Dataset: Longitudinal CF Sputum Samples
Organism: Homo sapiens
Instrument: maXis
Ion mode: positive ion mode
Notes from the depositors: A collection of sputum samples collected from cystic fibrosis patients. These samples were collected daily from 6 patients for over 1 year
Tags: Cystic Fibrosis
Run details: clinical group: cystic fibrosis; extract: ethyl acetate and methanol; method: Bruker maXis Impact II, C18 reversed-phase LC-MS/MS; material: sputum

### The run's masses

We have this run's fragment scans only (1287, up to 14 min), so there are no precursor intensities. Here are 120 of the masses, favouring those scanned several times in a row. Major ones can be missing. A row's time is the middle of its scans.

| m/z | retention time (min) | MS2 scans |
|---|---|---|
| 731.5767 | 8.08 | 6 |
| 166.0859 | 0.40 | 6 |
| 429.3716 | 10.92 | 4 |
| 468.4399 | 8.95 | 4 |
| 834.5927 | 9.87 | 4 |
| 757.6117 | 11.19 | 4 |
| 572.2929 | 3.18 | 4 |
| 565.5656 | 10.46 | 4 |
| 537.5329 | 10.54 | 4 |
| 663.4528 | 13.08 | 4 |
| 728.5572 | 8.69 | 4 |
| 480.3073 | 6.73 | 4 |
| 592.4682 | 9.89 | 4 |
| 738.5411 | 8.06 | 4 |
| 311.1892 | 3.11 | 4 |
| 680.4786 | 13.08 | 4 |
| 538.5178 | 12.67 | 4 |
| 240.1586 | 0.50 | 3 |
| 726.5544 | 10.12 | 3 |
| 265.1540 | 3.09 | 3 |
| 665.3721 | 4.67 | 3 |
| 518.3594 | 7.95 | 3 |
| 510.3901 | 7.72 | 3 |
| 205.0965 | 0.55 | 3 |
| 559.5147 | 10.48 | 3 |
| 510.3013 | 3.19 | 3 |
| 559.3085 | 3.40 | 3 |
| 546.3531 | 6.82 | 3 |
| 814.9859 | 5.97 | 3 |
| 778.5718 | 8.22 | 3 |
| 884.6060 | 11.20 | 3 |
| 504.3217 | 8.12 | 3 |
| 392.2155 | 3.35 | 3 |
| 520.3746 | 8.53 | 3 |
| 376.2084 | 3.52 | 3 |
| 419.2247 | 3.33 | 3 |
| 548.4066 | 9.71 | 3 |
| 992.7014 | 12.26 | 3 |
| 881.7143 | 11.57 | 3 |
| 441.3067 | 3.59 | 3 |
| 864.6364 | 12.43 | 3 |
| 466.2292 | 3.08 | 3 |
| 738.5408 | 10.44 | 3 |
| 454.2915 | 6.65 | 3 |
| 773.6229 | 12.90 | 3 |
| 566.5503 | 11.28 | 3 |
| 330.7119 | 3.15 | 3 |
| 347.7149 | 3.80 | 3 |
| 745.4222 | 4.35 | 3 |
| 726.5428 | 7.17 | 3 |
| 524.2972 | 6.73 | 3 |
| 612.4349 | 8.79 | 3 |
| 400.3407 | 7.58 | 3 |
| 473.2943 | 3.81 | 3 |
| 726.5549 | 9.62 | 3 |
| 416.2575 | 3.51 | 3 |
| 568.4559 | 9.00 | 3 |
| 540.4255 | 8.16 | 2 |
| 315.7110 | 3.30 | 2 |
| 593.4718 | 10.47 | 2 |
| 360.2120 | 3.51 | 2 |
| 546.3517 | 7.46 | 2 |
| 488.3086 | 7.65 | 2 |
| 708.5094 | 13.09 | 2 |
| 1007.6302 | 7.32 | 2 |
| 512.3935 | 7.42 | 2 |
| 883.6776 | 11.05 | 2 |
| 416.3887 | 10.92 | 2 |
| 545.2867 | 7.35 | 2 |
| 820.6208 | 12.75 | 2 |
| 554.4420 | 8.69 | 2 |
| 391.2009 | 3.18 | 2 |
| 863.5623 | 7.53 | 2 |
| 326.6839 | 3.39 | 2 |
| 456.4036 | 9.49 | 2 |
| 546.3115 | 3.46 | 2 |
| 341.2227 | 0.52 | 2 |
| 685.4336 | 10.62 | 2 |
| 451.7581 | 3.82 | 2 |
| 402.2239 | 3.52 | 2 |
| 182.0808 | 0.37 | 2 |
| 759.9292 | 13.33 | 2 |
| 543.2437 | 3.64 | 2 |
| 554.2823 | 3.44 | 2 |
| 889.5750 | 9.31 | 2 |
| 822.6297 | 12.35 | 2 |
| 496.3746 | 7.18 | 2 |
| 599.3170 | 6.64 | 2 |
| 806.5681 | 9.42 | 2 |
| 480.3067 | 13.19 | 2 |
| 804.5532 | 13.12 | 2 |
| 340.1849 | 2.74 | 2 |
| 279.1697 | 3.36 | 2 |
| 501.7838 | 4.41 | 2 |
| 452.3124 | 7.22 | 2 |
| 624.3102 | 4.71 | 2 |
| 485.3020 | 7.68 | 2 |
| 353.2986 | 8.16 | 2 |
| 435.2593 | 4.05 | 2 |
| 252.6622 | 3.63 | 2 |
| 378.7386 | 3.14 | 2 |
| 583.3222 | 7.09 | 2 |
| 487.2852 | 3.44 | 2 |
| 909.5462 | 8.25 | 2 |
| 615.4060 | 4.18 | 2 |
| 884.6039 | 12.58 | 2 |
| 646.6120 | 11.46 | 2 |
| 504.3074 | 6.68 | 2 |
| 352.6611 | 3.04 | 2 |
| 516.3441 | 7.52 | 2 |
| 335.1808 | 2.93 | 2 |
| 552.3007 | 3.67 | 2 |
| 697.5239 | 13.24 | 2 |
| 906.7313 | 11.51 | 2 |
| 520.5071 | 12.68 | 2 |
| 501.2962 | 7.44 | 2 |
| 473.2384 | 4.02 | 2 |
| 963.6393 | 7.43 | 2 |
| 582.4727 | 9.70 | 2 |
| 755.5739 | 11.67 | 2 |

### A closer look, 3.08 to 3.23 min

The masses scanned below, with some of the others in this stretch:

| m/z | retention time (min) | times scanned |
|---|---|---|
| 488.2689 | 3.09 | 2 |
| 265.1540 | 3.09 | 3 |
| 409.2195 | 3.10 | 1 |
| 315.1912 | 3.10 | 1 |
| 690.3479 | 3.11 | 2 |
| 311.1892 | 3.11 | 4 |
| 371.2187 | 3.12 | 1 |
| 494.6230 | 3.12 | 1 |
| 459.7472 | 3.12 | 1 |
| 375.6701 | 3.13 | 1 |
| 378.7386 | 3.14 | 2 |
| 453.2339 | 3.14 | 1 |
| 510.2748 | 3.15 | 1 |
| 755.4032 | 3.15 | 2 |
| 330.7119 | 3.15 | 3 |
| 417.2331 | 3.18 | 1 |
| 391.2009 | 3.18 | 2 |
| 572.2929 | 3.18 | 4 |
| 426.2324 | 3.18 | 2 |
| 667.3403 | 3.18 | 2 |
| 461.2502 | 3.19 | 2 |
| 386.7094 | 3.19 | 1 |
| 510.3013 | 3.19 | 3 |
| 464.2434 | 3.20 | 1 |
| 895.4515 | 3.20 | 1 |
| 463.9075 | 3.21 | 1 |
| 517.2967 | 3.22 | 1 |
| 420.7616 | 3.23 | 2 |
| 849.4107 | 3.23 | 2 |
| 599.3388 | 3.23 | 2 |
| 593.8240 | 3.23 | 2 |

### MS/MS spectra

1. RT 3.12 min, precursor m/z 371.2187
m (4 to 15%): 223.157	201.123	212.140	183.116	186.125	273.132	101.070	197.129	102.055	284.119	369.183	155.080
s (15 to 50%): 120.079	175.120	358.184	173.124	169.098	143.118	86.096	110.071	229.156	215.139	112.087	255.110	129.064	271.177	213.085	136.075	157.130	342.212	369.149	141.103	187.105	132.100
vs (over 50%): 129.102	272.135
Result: Fragments with one fitting formula: 136.075 C8H10NO+, 129.102 C6H13N2O+, 110.071 C5H8N3+, 102.055 C4H8NO2+, 101.070 C4H9N2O+, 86.096 C5H12N+. No formula scored well. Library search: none.

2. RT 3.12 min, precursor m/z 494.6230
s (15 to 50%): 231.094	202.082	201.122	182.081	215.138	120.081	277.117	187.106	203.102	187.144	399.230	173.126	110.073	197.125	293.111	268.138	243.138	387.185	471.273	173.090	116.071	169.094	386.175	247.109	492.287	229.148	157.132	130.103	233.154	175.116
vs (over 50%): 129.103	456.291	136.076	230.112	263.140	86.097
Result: Fragments with one fitting formula: 120.081 C8H10N+, 86.097 C5H12N+. No formula scored well. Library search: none.

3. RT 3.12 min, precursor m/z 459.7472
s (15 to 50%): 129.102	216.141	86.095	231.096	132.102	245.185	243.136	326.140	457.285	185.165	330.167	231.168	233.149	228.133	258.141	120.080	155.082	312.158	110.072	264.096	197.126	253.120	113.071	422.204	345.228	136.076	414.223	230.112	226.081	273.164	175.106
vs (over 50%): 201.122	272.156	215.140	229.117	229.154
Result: Fragments with one fitting formula: 136.076 C8H10NO+, 132.102 C6H14NO2+, 129.102 C6H13N2O+, 113.071 C5H9N2O+. No formula scored well. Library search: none.

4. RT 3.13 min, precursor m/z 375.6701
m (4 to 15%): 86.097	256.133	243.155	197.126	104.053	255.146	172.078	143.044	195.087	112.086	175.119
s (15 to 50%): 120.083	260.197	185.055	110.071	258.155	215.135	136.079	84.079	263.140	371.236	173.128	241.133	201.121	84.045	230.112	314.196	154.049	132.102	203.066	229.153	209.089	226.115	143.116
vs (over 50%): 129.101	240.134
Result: Fragments with one fitting formula: 132.102 C6H14NO2+, 110.071 C5H8N3+, 84.045 C4H6NO+. No formula scored well. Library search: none.

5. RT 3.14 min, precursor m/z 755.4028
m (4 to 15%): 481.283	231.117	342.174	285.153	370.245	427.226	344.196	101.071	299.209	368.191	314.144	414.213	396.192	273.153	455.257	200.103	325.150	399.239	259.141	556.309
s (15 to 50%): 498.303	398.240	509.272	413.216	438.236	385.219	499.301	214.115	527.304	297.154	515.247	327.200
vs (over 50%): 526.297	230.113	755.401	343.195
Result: Fragments with one fitting formula: 101.071 C4H9N2O+. No formula scored well. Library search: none.

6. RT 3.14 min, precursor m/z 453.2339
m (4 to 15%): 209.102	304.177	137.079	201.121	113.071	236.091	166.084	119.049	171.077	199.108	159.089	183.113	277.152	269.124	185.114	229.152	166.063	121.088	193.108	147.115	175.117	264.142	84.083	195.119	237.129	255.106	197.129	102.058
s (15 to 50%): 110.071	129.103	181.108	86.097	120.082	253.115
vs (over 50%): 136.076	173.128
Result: [M+H]+ of C21H32N4O7; a weak lead is CC(C)CC(NC(=O)C(N)CO)C(=O)NC(Cc1ccc(O)cc1)C(=O)NC(C)C(=O)O or something close to it. Likely class: Polypeptides.
Peaks: m/z 86.097 C5H12N+; m/z 110.071 C5H8N3+; m/z 113.071 C5H9N2O+; m/z 119.049 C8H7O+; m/z 129.103 C6H13N2O+; m/z 136.076 C8H10NO+; m/z 171.077 C7H11N2O3+; m/z 173.128 C8H17N2O2+; m/z 181.108 C8H13N4O+; m/z 193.108 C9H13N4O+; m/z 199.108 C9H15N2O3+; m/z 209.102 C9H13N4O2+; m/z 236.091 C12H14NO4+; m/z 269.124 C11H17N4O4+; m/z 304.177 C17H24N2O3+•
Ranked candidates for C21H32N4O7 [M+H]+: CC(C)CC(NC(=O)C(N)CO)C(=O)NC(Cc1ccc(O)cc1)C(=O)NC(C)C(=O)O, p=16%; CCC(C)C(NC(=O)C(N)CO)C(=O)NC(Cc1ccc(O)cc1)C(=O)NC(C)C(=O)O (in silico), p=4%; not listed, p=80%

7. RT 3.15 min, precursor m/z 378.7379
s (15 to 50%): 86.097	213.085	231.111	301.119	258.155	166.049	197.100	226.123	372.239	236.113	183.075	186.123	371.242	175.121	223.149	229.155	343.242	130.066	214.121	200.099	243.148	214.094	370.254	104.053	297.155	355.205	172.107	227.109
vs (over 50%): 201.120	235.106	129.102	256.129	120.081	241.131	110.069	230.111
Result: Fragments with one fitting formula: 172.107 C7H14N3O2+, 129.102 C6H13N2O+, 120.081 C8H10N+. No formula scored well. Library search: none.

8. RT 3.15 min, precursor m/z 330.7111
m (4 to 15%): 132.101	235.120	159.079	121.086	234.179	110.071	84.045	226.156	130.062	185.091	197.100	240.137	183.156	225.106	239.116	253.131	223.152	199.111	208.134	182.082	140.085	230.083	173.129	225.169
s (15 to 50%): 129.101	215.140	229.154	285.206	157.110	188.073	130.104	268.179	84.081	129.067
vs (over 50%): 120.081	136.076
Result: Fragments with one fitting formula: 120.081 C8H10N+, 110.071 C5H8N3+, 84.081 C5H10N+. No formula scored well. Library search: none.

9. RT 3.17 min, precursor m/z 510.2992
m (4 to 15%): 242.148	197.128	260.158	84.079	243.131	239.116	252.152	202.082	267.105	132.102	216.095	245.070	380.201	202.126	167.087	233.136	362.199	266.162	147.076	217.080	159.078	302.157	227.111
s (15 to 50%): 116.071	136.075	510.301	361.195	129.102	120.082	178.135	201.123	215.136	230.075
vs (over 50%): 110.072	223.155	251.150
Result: Fragments with one fitting formula: 147.076 C5H11N2O3+, 132.102 C6H14NO2+, 129.102 C6H13N2O+, 116.071 C5H10NO2+. No formula scored well. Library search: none.

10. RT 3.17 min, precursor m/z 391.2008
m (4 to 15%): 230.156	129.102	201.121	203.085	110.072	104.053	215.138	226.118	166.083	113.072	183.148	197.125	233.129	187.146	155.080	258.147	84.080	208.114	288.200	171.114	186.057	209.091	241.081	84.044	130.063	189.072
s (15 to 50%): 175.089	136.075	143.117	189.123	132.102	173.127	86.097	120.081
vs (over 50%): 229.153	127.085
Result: Fragments with one fitting formula: 136.075 C8H10NO+, 132.102 C6H14NO2+, 129.102 C6H13N2O+, 120.081 C8H10N+, 86.097 C5H12N+, 84.080 C5H10N+, 84.044 C4H6NO+. No formula scored well. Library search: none.

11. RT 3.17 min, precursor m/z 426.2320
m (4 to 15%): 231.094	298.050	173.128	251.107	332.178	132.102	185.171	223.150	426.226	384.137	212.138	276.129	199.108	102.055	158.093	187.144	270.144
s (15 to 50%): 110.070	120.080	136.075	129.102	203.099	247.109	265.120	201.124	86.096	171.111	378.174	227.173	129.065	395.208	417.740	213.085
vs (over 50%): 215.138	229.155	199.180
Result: Fragments with one fitting formula: 173.128 C8H17N2O2+, 132.102 C6H14NO2+, 129.102 C6H13N2O+, 129.065 C5H9N2O2+, 102.055 C4H8NO2+, 86.096 C5H12N+. No formula scored well. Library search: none.

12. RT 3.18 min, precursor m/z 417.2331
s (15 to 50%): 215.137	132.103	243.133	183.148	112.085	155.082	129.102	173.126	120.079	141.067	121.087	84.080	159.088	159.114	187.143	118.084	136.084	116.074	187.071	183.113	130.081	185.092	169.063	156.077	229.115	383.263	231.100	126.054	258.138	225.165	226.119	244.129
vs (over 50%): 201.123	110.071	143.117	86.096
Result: Best ion formula, uncertain: C18H33N4O7+. This spectrum alone may not be enough to confirm it.
Peaks: m/z 84.080 C5H10N+; m/z 86.096 C5H12N+; m/z 110.071 C5H8N3+; m/z 121.087 C5H13O3+; m/z 126.054 C6H8NO2+; m/z 129.102 C6H13N2O+; m/z 132.103 C6H14NO2+; m/z 143.117 C7H15N2O+; m/z 155.082 C7H11N2O2+; m/z 156.077 C6H10N3O2+; m/z 169.063 C10H7N3+•; m/z 183.113 C9H15N2O2+; m/z 185.092 C8H13N2O3+; m/z 187.071 C7H11N2O4+; m/z 187.143 C9H19N2O2+; m/z 201.123 C9H17N2O3+; m/z 226.119 C10H16N3O3+; m/z 243.133 C11H19N2O4+; m/z 244.129 C10H18N3O4+

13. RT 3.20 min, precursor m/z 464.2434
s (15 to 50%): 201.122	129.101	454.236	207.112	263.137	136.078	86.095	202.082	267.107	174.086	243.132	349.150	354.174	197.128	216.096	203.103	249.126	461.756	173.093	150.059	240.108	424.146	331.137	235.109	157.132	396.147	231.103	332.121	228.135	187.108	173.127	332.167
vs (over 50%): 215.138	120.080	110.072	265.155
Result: Fragments with one fitting formula: 174.086 C6H12N3O3+. No formula scored well. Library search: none.

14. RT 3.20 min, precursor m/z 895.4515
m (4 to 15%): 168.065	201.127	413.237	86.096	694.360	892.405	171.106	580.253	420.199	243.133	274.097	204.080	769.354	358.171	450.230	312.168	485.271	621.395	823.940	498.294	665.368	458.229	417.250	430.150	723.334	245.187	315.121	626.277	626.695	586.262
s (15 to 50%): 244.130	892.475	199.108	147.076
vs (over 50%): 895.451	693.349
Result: Fragments with one fitting formula: 168.065 C8H10NO3+, 147.076 C5H11N2O3+, 86.096 C5H12N+. No formula scored well. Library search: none.

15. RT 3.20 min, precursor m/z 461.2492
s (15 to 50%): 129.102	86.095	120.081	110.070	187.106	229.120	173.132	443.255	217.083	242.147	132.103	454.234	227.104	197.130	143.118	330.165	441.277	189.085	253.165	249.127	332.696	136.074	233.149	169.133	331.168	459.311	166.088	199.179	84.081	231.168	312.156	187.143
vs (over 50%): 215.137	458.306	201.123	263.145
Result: Fragments with one fitting formula: 173.132 C13H17+, 129.102 C6H13N2O+. No formula scored well. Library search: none.

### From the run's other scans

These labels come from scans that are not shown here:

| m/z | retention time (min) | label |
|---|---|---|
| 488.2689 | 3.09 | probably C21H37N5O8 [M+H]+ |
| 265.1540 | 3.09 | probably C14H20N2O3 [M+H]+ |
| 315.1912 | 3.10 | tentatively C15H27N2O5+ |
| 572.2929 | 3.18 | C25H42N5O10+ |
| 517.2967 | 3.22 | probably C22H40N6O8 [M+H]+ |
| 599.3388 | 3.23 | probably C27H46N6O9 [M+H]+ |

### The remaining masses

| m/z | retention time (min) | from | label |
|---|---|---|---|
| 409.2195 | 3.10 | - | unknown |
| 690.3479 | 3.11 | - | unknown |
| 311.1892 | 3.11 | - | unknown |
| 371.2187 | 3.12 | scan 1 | unknown |
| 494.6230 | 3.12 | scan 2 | unknown |
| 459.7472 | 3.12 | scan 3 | unknown |
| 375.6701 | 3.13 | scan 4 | unknown |
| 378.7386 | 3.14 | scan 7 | unknown |
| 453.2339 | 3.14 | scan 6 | tentatively CC(C)CC(NC(=O)C(N)CO)C(=O)NC(Cc1ccc(O)cc1)C(=O)NC(C)C(=O)O or an isomer, C21H32N4O7 [M+H]+ |
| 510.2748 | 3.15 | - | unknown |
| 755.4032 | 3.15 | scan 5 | unknown |
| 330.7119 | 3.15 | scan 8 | unknown |
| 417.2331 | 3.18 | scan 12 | tentatively C18H33N4O7+ |
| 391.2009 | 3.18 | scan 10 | unknown |
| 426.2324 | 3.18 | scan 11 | unknown |
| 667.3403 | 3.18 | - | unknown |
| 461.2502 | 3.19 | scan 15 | unknown |
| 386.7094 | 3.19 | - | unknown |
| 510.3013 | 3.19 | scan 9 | unknown |
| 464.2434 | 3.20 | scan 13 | unknown |
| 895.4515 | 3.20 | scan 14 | unknown |
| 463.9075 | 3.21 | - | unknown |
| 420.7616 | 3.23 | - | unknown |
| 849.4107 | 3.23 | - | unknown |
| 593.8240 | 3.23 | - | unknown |